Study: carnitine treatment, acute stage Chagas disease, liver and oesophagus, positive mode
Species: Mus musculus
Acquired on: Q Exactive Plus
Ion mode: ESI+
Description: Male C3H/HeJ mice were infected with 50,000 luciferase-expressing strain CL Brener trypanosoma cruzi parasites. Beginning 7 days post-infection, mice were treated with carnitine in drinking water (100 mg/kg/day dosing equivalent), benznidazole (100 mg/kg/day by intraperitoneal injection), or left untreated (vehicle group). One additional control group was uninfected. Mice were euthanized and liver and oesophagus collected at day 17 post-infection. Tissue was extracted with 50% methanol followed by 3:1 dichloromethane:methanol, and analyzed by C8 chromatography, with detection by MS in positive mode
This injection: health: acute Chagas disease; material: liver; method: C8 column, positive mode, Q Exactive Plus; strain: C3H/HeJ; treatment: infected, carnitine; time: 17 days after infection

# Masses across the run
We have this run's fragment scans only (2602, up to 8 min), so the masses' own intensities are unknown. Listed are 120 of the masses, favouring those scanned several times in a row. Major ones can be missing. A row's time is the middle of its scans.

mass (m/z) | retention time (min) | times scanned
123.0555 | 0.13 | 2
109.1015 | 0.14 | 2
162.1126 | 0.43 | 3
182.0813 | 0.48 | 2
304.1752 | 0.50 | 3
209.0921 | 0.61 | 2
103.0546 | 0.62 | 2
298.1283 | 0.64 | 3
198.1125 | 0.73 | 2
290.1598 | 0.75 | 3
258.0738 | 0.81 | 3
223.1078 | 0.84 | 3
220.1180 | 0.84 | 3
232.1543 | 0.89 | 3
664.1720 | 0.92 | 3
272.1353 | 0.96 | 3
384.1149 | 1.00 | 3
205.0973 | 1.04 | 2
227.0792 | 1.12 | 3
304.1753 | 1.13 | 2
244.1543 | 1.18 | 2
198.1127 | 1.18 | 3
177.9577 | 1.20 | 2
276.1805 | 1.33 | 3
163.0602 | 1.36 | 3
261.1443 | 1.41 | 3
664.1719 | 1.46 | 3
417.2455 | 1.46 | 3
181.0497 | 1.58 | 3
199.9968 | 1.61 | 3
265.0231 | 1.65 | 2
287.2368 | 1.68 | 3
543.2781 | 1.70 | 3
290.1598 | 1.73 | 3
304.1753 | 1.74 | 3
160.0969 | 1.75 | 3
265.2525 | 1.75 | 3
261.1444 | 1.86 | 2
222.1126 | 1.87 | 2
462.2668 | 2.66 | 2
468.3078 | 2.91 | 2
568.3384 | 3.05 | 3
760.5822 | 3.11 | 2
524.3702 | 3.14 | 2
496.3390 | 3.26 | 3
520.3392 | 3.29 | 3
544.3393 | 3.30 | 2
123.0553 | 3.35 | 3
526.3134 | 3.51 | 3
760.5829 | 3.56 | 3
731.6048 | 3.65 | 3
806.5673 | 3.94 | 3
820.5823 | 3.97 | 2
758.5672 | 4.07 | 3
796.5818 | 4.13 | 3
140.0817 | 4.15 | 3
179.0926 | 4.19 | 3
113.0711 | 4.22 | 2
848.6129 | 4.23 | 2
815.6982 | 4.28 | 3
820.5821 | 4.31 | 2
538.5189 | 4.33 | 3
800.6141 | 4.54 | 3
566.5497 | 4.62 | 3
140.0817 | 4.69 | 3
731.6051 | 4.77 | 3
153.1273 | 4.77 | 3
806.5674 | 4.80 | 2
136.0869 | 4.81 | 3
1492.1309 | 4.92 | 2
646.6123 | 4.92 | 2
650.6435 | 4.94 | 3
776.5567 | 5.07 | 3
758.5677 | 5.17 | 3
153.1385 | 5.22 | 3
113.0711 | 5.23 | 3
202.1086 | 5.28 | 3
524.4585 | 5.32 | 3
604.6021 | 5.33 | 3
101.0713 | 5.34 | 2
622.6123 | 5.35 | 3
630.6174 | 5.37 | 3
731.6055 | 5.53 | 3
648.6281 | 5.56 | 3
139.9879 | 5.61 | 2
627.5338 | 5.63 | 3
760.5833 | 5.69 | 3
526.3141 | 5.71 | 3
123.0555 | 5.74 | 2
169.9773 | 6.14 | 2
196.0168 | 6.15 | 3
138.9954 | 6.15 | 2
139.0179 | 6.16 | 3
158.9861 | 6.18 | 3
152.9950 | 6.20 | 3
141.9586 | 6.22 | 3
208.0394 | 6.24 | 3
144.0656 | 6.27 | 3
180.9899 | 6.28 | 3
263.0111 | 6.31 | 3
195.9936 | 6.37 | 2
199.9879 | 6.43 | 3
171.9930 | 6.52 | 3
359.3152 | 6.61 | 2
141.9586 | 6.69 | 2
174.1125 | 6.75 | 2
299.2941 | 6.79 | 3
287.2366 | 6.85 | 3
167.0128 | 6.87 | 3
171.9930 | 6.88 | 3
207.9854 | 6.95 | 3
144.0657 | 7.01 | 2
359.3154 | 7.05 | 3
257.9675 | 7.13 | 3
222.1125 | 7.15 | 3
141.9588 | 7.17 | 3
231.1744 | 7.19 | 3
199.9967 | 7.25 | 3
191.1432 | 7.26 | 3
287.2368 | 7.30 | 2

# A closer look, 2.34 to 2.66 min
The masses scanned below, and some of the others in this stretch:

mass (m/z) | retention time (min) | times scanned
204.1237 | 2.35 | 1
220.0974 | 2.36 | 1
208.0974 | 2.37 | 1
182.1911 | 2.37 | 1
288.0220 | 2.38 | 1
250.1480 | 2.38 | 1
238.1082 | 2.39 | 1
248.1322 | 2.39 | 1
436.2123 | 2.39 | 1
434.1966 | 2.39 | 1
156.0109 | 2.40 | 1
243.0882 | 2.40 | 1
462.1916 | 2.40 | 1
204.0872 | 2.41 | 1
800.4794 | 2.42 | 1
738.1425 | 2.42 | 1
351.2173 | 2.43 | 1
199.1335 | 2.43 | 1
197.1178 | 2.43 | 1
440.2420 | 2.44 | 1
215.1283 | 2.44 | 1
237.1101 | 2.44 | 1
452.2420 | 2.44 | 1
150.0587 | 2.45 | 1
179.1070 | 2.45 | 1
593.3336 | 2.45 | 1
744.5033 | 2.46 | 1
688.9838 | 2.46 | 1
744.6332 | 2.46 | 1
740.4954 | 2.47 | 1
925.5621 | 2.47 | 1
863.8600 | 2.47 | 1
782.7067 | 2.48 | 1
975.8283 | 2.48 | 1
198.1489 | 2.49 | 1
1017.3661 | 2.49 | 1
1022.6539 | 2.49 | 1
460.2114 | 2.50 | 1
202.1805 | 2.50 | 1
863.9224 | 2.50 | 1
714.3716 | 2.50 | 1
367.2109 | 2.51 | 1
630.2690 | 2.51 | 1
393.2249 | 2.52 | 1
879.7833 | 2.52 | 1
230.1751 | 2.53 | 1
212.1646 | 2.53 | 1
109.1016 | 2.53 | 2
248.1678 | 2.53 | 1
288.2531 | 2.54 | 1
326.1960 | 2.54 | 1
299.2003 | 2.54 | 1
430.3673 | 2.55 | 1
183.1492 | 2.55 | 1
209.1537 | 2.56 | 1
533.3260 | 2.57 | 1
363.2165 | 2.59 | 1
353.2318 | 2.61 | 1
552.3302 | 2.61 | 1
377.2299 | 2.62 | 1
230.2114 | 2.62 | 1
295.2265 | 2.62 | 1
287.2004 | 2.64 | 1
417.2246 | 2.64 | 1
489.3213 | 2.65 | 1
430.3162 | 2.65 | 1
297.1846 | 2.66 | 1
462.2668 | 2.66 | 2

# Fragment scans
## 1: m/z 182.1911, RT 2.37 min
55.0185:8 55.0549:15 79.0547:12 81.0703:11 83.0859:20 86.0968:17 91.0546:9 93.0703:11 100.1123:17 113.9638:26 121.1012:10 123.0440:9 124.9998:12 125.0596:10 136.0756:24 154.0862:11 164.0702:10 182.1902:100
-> Best ion formula, uncertain: C12H24N+.

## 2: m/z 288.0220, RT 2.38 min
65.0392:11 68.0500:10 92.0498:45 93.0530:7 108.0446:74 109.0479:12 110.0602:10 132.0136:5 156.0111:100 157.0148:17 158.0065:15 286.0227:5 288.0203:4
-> Small ions: 68.0500 C4H6N+, 65.0392 C5H5+.

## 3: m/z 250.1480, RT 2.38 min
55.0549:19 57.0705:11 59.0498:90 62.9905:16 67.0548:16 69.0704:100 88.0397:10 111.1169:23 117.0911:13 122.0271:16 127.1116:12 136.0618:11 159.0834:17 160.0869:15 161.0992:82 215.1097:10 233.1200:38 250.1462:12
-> C11H24NO3S+; most likely C11H23NO3S as [M+H]+. No structure assigned. Likely class: Carboxylic acids and derivatives.
Candidates for C11H23NO3S [M+H]+, with the chance of each:
- 2-amino-3-(8-hydroxyoctylsulfanyl)propanoic acid, NC(CSCCCCCCCCO)C(=O)O, p=12%
- CCCCCC(O)CCSCC(N)C(=O)O (in silico), p=5%
- CCCCCCC(O)CSCC(N)C(=O)O (in silico), p=3%
- not listed, p=80%
Peak assignments:
- 250.1462 C11H24NO3S+ (precursor)
- 233.1200 C11H21O3S+
- 215.1097 C11H19O2S+
- 161.0992 C8H17OS+
- 159.0834 C8H15OS+
- 127.1116 C8H15O+
- 122.0271 C3H8NO2S+
- 117.0911 C6H13O2+
- 111.1169 C8H15+
- 88.0397 C3H6NO2+
- 69.0704 C5H9+
- 67.0548 C5H7+
- 62.9905 CH3OS+
- 59.0498 C3H7O+
- 57.0705 C4H9+
- 55.0549 C4H7+

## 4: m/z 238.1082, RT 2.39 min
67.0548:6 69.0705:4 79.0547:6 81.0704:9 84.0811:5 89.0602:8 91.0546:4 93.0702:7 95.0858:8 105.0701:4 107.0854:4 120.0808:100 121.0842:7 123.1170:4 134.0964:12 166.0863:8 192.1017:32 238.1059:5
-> C12H16NO4+; most likely C12H15NO4 as [M+H]+. No structure assigned. Likely class: Carboxylic acids and derivatives. A better scan would help confirm this.
Candidates for C12H15NO4 [M+H]+, with the chance of each:
- N-lactoyl-phenylalanine, CC(O)C(=O)NC(Cc1ccccc1)C(=O)O, p=24%
- not listed, p=76%
Peak assignments:
- 238.1059 C12H16NO4+ (precursor)
- 192.1017 C11H14NO2+
- 166.0863 C9H12NO2+
- 134.0964 C9H12N+
- 123.1170 C9H15+
- 120.0808 C8H10N+
- 107.0854 C8H11+
- 105.0701 C8H9+
- 95.0858 C7H11+
- 93.0702 C7H9+
- 91.0546 C7H7+
- 89.0602 C4H9O2+
- 84.0811 C5H10N+
- 81.0704 C6H9+
- 79.0547 C6H7+
- 69.0705 C5H9+
- 67.0548 C5H7+

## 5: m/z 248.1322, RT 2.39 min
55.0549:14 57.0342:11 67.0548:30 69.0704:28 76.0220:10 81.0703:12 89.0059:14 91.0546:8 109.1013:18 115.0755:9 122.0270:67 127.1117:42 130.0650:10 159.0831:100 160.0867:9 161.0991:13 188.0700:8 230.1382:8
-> C11H22NO3S+; most likely C11H21NO3S as [M+H]+. No structure assigned. Likely class: Carboxylic acids and derivatives.
Candidates for C11H21NO3S [M+H]+, with the chance of each:
- CCCCCC(=O)CCSCC(N)C(=O)O (in silico), p=16%
- not listed, p=84%
Peak assignments:
- 161.0991 C8H17OS+
- 130.0650 C9H8N+
- 127.1117 C8H15O+
- 122.0270 C3H8NO2S+
- 115.0755 C6H11O2+
- 109.1013 C8H13+
- 91.0546 C7H7+
- 89.0059 C3H5OS+
- 81.0703 C6H9+
- 76.0220 C2H6NS+
- 69.0704 C5H9+
- 67.0548 C5H7+
- 57.0342 C3H5O+
- 55.0549 C4H7+

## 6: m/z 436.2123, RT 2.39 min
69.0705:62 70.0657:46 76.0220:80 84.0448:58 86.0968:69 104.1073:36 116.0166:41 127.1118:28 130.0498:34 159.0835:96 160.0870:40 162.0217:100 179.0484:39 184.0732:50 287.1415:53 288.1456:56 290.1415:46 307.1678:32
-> Small ions: 130.0498 C5H8NO3+, 104.1073 C5H14NO+, 86.0968 C5H12N+, 84.0448 C4H6NO+, 70.0657 C4H8N+, 69.0705 C5H9+. Often a marker: 104.1073 (choline), 84.0448 (glutamate or glutamine fragment), 70.0657 (proline immonium); isomers are possible.

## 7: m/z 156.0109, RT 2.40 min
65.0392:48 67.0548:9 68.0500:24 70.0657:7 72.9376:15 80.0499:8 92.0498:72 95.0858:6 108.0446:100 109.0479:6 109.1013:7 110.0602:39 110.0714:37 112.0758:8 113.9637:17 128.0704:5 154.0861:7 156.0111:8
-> Likely Sulfanilic acid, Nc1ccc(S(=O)(=O)O)cc1 (C6H7NO3S, [M+H-H2O]+).
Candidates for C6H7NO3S [M+H-H2O]+, with the chance of each:
- Sulfanilic acid, Nc1ccc(S(=O)(=O)O)cc1, p=78%
- 6-iminocyclohexa-1,4-diene-1-sulfonic acid, N=C1C=CCC=C1S(=O)(=O)O, p=7%
- 1H-azepine-3-sulfonic acid, O=S(=O)(O)C1=CNC=CC=C1, p=4%
- not listed, p=11%
Peak assignments:
- 156.0111 C6H6NO2S+ (precursor)
- 113.9637 C3NO2S+
- 108.0446 C6H6NO+
- 92.0498 C6H6N+ from *c1ccc(N)cc1
- 80.0499 C5H6N+
- 68.0500 C4H6N+
- 65.0392 C5H5+

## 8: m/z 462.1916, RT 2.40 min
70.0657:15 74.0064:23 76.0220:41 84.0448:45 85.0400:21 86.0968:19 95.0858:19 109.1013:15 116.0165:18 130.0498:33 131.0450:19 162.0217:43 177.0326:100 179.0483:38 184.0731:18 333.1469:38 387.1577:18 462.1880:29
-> C19H32N3O8S+; most likely C19H31N3O8S as [M+H]+. No structure assigned. Likely class: Carboxylic acids and derivatives.
Candidates for C19H31N3O8S [M+H]+, with the chance of each:
- CCCCCC1OC(=O)CC1SCC(NC(=O)CCC(N)C(=O)O)C(=O)NCC(=O)O (in silico), p=8%
- CCCCC=CC(CC(=O)O)SCC(NC(=O)CCC(N)C(=O)O)C(=O)NCC(=O)O (in silico), p=3%
- not listed, p=89%
Peak assignments:
- 462.1880 C19H32N3O8S+ (precursor)
- 387.1577 C17H27N2O6S+
- 333.1469 C14H25N2O5S+
- 179.0483 C5H11N2O3S+
- 177.0326 C5H9N2O3S+
- 162.0217 C5H8NO3S+
- 131.0450 C4H7N2O3+
- 130.0498 C5H8NO3+
- 116.0165 C4H6NOS+
- 109.1013 C8H13+
- 95.0858 C7H11+
- 86.0968 C5H12N+
- 85.0400 C3H5N2O+
- 84.0448 C4H6NO+
- 76.0220 C2H6NS+
- 74.0064 C2H4NS+
- 70.0657 C4H8N+

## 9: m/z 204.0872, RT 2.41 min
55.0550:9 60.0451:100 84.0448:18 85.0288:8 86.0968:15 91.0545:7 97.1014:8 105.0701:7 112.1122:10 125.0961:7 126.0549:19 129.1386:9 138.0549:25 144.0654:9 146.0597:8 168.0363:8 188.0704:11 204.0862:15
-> Best ion formula, uncertain: C8H14NO5+.
Peak assignments:
- 204.0862 C8H14NO5+ (precursor)
- 144.0654 C6H10NO3+
- 138.0549 C7H8NO2+
- 126.0549 C6H8NO2+
- 97.1014 C7H13+
- 91.0545 C7H7+
- 86.0968 C5H12N+
- 85.0288 C4H5O2+
- 84.0448 C4H6NO+
- 60.0451 C2H6NO+
- 55.0550 C4H7+

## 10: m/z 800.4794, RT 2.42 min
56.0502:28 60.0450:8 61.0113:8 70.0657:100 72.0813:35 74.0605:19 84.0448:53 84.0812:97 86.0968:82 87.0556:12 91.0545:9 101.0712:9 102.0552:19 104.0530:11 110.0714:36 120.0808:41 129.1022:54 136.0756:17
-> Small ions: 120.0808 C8H10N+, 110.0714 C5H8N3+, 102.0552 C4H8NO2+, 101.0712 C4H9N2O+, 91.0545 C7H7+, 87.0556 C3H7N2O+, 86.0968 C5H12N+, 84.0812 C5H10N+, 84.0448 C4H6NO+, 74.0605 C3H8NO+, 72.0813 C4H10N+, 70.0657 C4H8N+, 60.0450 C2H6NO+, 56.0502 C3H6N+. Often a marker: 120.0808 (phenylalanine immonium), 110.0714 (histidine immonium), 86.0968 (leucine or isoleucine immonium); isomers are possible.

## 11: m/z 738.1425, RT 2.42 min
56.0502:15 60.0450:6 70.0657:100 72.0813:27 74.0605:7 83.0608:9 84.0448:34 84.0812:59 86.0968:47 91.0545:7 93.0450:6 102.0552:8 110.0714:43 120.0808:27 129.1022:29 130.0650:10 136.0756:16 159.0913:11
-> Small ions: 159.0913 C10H11N2+, 130.0650 C9H8N+, 120.0808 C8H10N+, 110.0714 C5H8N3+, 102.0552 C4H8NO2+, 93.0450 C5H5N2+, 91.0545 C7H7+, 86.0968 C5H12N+, 84.0812 C5H10N+, 84.0448 C4H6NO+, 83.0608 C4H7N2+, 74.0605 C3H8NO+, 72.0813 C4H10N+, 70.0657 C4H8N+, 60.0450 C2H6NO+, 56.0502 C3H6N+. Often a marker: 120.0808 (phenylalanine immonium), 110.0714 (histidine immonium), 86.0968 (leucine or isoleucine immonium); isomers are possible. Formula candidates: C21H32N5O24+, score 0.25.

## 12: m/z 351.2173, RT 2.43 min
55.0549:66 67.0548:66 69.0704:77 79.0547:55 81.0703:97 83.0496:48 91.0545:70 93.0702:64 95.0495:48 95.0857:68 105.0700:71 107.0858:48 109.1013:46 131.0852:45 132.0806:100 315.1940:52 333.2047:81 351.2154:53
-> Small ions: 132.0806 C9H10N+, 131.0852 C10H11+, 109.1013 C8H13+, 107.0858 C8H11+, 105.0700 C8H9+, 95.0857 C7H11+, 95.0495 C6H7O+, 93.0702 C7H9+, 91.0545 C7H7+, 83.0496 C5H7O+, 81.0703 C6H9+, 79.0547 C6H7+, 69.0704 C5H9+, 67.0548 C5H7+, 55.0549 C4H7+. Often a marker: 91.0545 (benzyl or tropylium); isomers are possible.

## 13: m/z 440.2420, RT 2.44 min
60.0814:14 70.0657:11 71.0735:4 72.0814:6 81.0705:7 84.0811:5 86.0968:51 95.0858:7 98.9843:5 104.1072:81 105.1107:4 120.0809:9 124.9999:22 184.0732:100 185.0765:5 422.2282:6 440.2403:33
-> A weak lead: PC 11:0, C19H38NO8P, [M+H]+.
Peak assignments:
- 440.2403 C19H39NO8P+ (precursor)
- 184.0732 C5H15NO4P+
- 124.9999 C2H6O4P+
- 120.0809 C8H10N+
- 104.1072 C5H14NO+
- 98.9843 H4O4P+
- 95.0858 C7H11+
- 86.0968 C5H12N+
- 84.0811 C5H10N+
- 81.0705 C6H9+
- 72.0814 C4H10N+
- 70.0657 C4H8N+
- 60.0814 C3H10N+

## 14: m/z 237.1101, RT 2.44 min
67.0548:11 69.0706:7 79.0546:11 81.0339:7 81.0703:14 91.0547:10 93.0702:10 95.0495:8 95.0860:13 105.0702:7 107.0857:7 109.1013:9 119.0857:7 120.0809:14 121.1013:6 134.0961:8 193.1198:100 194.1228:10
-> Neutral losses: CO2 to 193.1198. Small ions: 134.0961 C9H12N+, 121.1013 C9H13+, 120.0809 C8H10N+, 109.1013 C8H13+, 107.0857 C8H11+, 95.0860 C7H11+, 95.0495 C6H7O+, 93.0702 C7H9+, 81.0703 C6H9+, 81.0339 C5H5O+, 79.0546 C6H7+, 69.0706 C5H9+, 67.0548 C5H7+.

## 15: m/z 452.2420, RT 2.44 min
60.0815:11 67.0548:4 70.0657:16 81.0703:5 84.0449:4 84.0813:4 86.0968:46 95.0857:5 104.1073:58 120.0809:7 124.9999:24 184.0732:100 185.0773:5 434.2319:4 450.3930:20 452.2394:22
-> C20H39NO8P+; most likely C20H38NO8P as [M+H]+. No structure assigned. Likely class: Glycerophospholipids.
Peak assignments:
- 452.2394 C20H39NO8P+ (precursor)
- 434.2319 C20H37NO7P+
- 184.0732 C5H15NO4P+
- 124.9999 C2H6O4P+
- 120.0809 C8H10N+
- 104.1073 C5H14NO+
- 95.0857 C7H11+
- 86.0968 C5H12N+
- 84.0813 C5H10N+
- 84.0449 C4H6NO+
- 81.0703 C6H9+
- 70.0657 C4H8N+
- 67.0548 C5H7+
- 60.0815 C3H10N+

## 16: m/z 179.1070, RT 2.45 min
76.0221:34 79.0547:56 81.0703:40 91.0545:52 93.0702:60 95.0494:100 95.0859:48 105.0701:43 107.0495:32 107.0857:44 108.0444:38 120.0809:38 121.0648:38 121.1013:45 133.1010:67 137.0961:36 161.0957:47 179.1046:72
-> Neutral losses: C2H2O to 137.0961, CH2O2 to 133.1010. Small ions: 133.1010 C10H13+, 121.1013 C9H13+, 120.0809 C8H10N+, 107.0857 C8H11+, 107.0495 C7H7O+, 105.0701 C8H9+, 95.0859 C7H11+, 95.0494 C6H7O+, 93.0702 C7H9+, 91.0545 C7H7+, 81.0703 C6H9+, 79.0547 C6H7+. Often a marker: 120.0809 (phenylalanine immonium), 91.0545 (benzyl or tropylium); isomers are possible.

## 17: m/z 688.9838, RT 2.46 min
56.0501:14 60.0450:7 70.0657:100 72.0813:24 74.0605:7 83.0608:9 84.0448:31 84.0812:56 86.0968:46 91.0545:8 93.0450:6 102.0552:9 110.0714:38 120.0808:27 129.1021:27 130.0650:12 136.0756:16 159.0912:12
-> Small ions: 159.0912 C10H11N2+, 130.0650 C9H8N+, 120.0808 C8H10N+, 110.0714 C5H8N3+, 102.0552 C4H8NO2+, 93.0450 C5H5N2+, 91.0545 C7H7+, 86.0968 C5H12N+, 84.0812 C5H10N+, 84.0448 C4H6NO+, 83.0608 C4H7N2+, 74.0605 C3H8NO+, 72.0813 C4H10N+, 70.0657 C4H8N+, 60.0450 C2H6NO+, 56.0501 C3H6N+. Often a marker: 120.0808 (phenylalanine immonium), 110.0714 (histidine immonium), 86.0968 (leucine or isoleucine immonium); isomers are possible.

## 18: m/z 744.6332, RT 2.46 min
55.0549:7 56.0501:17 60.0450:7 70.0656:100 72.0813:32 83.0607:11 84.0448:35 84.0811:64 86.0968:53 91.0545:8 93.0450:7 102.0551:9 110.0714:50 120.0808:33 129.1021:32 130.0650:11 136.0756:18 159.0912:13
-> Small ions: 159.0912 C10H11N2+, 130.0650 C9H8N+, 120.0808 C8H10N+, 110.0714 C5H8N3+, 102.0551 C4H8NO2+, 93.0450 C5H5N2+, 91.0545 C7H7+, 86.0968 C5H12N+, 84.0811 C5H10N+, 84.0448 C4H6NO+, 83.0607 C4H7N2+, 72.0813 C4H10N+, 70.0656 C4H8N+, 60.0450 C2H6NO+, 56.0501 C3H6N+, 55.0549 C4H7+. Often a marker: 120.0808 (phenylalanine immonium), 110.0714 (histidine immonium), 86.0968 (leucine or isoleucine immonium); isomers are possible.

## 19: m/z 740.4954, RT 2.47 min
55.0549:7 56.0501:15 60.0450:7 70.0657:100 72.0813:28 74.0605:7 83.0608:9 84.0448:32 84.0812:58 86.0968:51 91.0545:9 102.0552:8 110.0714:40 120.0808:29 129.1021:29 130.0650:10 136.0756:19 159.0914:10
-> Small ions: 159.0914 C10H11N2+, 130.0650 C9H8N+, 120.0808 C8H10N+, 110.0714 C5H8N3+, 102.0552 C4H8NO2+, 91.0545 C7H7+, 86.0968 C5H12N+, 84.0812 C5H10N+, 84.0448 C4H6NO+, 83.0608 C4H7N2+, 74.0605 C3H8NO+, 72.0813 C4H10N+, 70.0657 C4H8N+, 60.0450 C2H6NO+, 56.0501 C3H6N+, 55.0549 C4H7+. Often a marker: 120.0808 (phenylalanine immonium), 110.0714 (histidine immonium), 86.0968 (leucine or isoleucine immonium); isomers are possible.

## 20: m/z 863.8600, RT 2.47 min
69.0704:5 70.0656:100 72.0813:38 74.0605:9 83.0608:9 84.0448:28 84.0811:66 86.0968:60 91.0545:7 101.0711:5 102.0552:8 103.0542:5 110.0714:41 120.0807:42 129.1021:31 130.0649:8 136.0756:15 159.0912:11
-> Small ions: 159.0912 C10H11N2+, 130.0649 C9H8N+, 120.0807 C8H10N+, 110.0714 C5H8N3+, 103.0542 C8H7+, 102.0552 C4H8NO2+, 101.0711 C4H9N2O+, 91.0545 C7H7+, 86.0968 C5H12N+, 84.0811 C5H10N+, 84.0448 C4H6NO+, 83.0608 C4H7N2+, 74.0605 C3H8NO+, 72.0813 C4H10N+, 70.0656 C4H8N+. Often a marker: 120.0807 (phenylalanine immonium), 110.0714 (histidine immonium), 86.0968 (leucine or isoleucine immonium); isomers are possible.

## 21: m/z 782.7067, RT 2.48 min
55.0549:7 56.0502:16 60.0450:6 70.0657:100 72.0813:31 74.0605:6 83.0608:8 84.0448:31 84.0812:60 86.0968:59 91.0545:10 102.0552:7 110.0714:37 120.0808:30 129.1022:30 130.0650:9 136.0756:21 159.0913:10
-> Small ions: 159.0913 C10H11N2+, 130.0650 C9H8N+, 120.0808 C8H10N+, 110.0714 C5H8N3+, 102.0552 C4H8NO2+, 91.0545 C7H7+, 86.0968 C5H12N+, 84.0812 C5H10N+, 84.0448 C4H6NO+, 83.0608 C4H7N2+, 74.0605 C3H8NO+, 72.0813 C4H10N+, 70.0657 C4H8N+, 60.0450 C2H6NO+, 56.0502 C3H6N+, 55.0549 C4H7+. Often a marker: 120.0808 (phenylalanine immonium), 110.0714 (histidine immonium), 86.0968 (leucine or isoleucine immonium); isomers are possible.

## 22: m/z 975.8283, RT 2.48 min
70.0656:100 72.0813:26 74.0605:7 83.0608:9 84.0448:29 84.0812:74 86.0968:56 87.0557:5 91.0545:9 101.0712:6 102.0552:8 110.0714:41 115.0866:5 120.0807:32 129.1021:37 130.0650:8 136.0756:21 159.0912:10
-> Small ions: 159.0912 C10H11N2+, 130.0650 C9H8N+, 120.0807 C8H10N+, 115.0866 C5H11N2O+, 110.0714 C5H8N3+, 102.0552 C4H8NO2+, 101.0712 C4H9N2O+, 91.0545 C7H7+, 87.0557 C3H7N2O+, 86.0968 C5H12N+, 84.0812 C5H10N+, 84.0448 C4H6NO+, 83.0608 C4H7N2+, 74.0605 C3H8NO+, 72.0813 C4H10N+, 70.0656 C4H8N+. Often a marker: 120.0807 (phenylalanine immonium), 110.0714 (histidine immonium), 86.0968 (leucine or isoleucine immonium); isomers are possible.

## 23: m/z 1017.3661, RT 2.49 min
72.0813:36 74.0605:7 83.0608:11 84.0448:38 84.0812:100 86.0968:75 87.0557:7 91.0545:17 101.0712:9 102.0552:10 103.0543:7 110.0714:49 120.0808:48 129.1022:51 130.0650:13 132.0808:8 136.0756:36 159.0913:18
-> Small ions: 159.0913 C10H11N2+, 132.0808 C9H10N+, 130.0650 C9H8N+, 120.0808 C8H10N+, 110.0714 C5H8N3+, 103.0543 C8H7+, 102.0552 C4H8NO2+, 101.0712 C4H9N2O+, 91.0545 C7H7+, 87.0557 C3H7N2O+, 86.0968 C5H12N+, 84.0812 C5H10N+, 84.0448 C4H6NO+, 83.0608 C4H7N2+, 74.0605 C3H8NO+, 72.0813 C4H10N+. Often a marker: 159.0913 (tryptophan immonium), 120.0808 (phenylalanine immonium), 110.0714 (histidine immonium); isomers are possible.

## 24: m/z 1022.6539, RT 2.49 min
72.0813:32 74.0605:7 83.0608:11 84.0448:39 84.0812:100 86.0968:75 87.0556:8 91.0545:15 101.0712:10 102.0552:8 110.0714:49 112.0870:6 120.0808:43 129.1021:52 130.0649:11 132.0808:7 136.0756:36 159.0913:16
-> Small ions: 159.0913 C10H11N2+, 132.0808 C9H10N+, 130.0649 C9H8N+, 120.0808 C8H10N+, 112.0870 C5H10N3+, 110.0714 C5H8N3+, 102.0552 C4H8NO2+, 101.0712 C4H9N2O+, 91.0545 C7H7+, 87.0556 C3H7N2O+, 86.0968 C5H12N+, 84.0812 C5H10N+, 84.0448 C4H6NO+, 83.0608 C4H7N2+, 74.0605 C3H8NO+, 72.0813 C4H10N+. Often a marker: 159.0913 (tryptophan immonium), 120.0808 (phenylalanine immonium), 110.0714 (histidine immonium); isomers are possible.

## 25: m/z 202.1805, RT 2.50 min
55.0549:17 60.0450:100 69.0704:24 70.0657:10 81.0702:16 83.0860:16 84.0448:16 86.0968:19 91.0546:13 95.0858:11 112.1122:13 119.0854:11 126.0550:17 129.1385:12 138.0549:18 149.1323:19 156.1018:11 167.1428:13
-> Best ion formula, uncertain: C11H24NO2+.
Peak assignments:
- 167.1428 C11H19O+
- 149.1323 C11H17+
- 112.1122 C7H14N+
- 95.0858 C7H11+
- 91.0546 C7H7+
- 86.0968 C5H12N+
- 84.0448 C4H6NO+
- 83.0860 C6H11+
- 81.0702 C6H9+
- 70.0657 C4H8N+
- 69.0704 C5H9+
- 60.0450 C2H6NO+
- 55.0549 C4H7+

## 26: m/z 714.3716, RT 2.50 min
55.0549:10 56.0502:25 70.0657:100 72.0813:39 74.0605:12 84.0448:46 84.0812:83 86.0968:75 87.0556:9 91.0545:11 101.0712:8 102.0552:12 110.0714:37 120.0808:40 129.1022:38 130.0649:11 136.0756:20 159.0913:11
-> Small ions: 159.0913 C10H11N2+, 130.0649 C9H8N+, 120.0808 C8H10N+, 110.0714 C5H8N3+, 102.0552 C4H8NO2+, 101.0712 C4H9N2O+, 91.0545 C7H7+, 87.0556 C3H7N2O+, 86.0968 C5H12N+, 84.0812 C5H10N+, 84.0448 C4H6NO+, 74.0605 C3H8NO+, 72.0813 C4H10N+, 70.0657 C4H8N+, 56.0502 C3H6N+, 55.0549 C4H7+. Often a marker: 120.0808 (phenylalanine immonium), 110.0714 (histidine immonium), 86.0968 (leucine or isoleucine immonium); isomers are possible.

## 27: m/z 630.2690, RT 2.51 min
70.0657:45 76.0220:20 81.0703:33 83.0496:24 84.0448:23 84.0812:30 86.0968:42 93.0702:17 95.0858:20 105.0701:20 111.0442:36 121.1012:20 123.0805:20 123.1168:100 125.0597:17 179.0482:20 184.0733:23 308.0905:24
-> Small ions: 123.1168 C9H15+, 121.1012 C9H13+, 105.0701 C8H9+, 95.0858 C7H11+, 93.0702 C7H9+, 86.0968 C5H12N+, 84.0812 C5H10N+, 84.0448 C4H6NO+, 83.0496 C5H7O+, 81.0703 C6H9+, 70.0657 C4H8N+. Often a marker: 84.0812 (lysine or pipecolate immonium), 84.0448 (glutamate or glutamine fragment), 70.0657 (proline immonium); isomers are possible. Formula candidates: C24H44N3O16+, score 0.18.

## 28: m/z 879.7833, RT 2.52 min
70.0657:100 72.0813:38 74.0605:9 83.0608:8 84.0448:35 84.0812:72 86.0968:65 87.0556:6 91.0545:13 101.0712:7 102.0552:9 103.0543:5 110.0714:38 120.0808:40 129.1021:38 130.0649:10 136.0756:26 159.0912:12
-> Small ions: 159.0912 C10H11N2+, 130.0649 C9H8N+, 120.0808 C8H10N+, 110.0714 C5H8N3+, 103.0543 C8H7+, 102.0552 C4H8NO2+, 101.0712 C4H9N2O+, 91.0545 C7H7+, 87.0556 C3H7N2O+, 86.0968 C5H12N+, 84.0812 C5H10N+, 84.0448 C4H6NO+, 83.0608 C4H7N2+, 74.0605 C3H8NO+, 72.0813 C4H10N+, 70.0657 C4H8N+. Often a marker: 120.0808 (phenylalanine immonium), 110.0714 (histidine immonium), 86.0968 (leucine or isoleucine immonium); isomers are possible.

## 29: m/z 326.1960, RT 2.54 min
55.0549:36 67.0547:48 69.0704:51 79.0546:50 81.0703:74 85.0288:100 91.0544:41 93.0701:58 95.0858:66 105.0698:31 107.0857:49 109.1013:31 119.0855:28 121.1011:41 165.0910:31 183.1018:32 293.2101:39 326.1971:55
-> Best ion formula, uncertain: C17H28NO5+.
Peak assignments:
- 326.1971 C17H28NO5+ (precursor)
- 183.1018 C10H15O3+
- 165.0910 C10H13O2+
- 121.1011 C9H13+
- 119.0855 C9H11+
- 109.1013 C8H13+
- 107.0857 C8H11+
- 105.0698 C8H9+
- 95.0858 C7H11+
- 93.0701 C7H9+
- 91.0544 C7H7+
- 85.0288 C4H5O2+
- 81.0703 C6H9+
- 79.0546 C6H7+
- 69.0704 C5H9+
- 67.0547 C5H7+
- 55.0549 C4H7+

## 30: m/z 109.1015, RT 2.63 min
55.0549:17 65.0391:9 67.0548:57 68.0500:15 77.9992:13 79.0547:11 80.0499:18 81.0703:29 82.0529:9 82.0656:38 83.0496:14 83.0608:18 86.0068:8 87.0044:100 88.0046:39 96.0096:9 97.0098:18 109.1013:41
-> Best ion formula, uncertain: C8H13+. A better scan would help confirm this. Much of the strong signal is not assigned to this ion.

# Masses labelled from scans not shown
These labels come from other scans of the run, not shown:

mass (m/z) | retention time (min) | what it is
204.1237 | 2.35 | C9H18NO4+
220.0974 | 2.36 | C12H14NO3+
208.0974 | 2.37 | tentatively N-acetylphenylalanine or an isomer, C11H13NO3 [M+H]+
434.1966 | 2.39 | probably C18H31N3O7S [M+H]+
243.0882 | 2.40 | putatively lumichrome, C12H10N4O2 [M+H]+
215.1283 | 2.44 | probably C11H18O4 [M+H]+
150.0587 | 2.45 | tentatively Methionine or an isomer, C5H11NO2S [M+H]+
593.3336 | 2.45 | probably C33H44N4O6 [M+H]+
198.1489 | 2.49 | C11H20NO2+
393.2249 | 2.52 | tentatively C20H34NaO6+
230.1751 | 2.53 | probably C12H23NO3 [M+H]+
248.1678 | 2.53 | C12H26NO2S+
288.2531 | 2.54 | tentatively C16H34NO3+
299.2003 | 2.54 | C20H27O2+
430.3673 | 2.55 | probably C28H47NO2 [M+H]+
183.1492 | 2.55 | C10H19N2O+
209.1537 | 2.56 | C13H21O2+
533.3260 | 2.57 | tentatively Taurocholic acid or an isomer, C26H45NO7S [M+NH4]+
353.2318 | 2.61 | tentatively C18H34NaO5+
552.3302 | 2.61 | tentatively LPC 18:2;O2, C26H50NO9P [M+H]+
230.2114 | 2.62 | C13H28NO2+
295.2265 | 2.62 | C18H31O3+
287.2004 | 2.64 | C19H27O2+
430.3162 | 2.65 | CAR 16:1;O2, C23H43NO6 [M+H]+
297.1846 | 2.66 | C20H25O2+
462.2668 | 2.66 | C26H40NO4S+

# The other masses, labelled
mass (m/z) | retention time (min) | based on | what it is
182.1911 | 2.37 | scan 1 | tentatively C12H24N+
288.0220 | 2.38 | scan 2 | not assigned
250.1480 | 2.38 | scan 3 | probably C11H23NO3S [M+H]+
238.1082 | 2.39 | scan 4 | probably C12H15NO4 [M+H]+
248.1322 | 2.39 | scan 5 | probably C11H21NO3S [M+H]+
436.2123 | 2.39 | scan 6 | not assigned
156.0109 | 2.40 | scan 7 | likely Sulfanilic acid, C6H7NO3S [M+H-H2O]+, usually a lab contaminant
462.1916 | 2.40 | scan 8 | probably C19H31N3O8S [M+H]+
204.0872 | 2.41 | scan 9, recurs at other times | tentatively C8H14NO5+ (perhaps background, or a peak's tail)
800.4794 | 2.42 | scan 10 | not assigned
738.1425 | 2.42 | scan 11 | not assigned
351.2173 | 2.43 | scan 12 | not assigned
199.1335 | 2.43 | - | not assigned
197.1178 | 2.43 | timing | probably [M+H-H2O]+ of the molecule that gives 215.1283 (C11H18O4)
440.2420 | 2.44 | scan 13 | tentatively PC 11:0, C19H38NO8P [M+H]+
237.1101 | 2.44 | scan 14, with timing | probably [M+Na]+ of the molecule that gives 215.1283 (C11H18O4)
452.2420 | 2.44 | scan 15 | probably C20H38NO8P [M+H]+
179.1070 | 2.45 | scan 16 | not assigned
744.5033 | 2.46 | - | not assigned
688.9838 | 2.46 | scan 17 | not assigned
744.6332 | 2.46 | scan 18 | not assigned
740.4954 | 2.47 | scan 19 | not assigned
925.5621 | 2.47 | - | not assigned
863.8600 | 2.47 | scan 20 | not assigned
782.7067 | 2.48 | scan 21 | not assigned
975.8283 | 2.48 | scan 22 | not assigned
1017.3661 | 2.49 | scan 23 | not assigned
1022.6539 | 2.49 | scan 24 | not assigned
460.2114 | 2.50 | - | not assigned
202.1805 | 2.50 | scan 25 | tentatively C11H24NO2+
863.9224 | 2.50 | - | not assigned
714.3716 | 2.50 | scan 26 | not assigned
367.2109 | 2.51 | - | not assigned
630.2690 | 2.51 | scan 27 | not assigned
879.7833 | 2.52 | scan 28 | not assigned
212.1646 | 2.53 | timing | probably [M+H-H2O]+ of the molecule that gives 230.1751 (C12H23NO3)
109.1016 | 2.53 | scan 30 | tentatively C8H13+ (the spectrum may be mixed)
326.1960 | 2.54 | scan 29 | tentatively C17H28NO5+
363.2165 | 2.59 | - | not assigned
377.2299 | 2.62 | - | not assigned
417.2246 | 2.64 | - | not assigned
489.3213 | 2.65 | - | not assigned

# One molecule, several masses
- At 2.44 min, 3 masses probably come from one molecule, C11H18O4: 215.1283 [M+H]+, 237.1101 [M+Na]+ and 197.1178 [M+H-H2O]+.
- At 2.53 min, 2 masses probably come from one molecule, C12H23NO3: 230.1751 [M+H]+ and 212.1646 [M+H-H2O]+.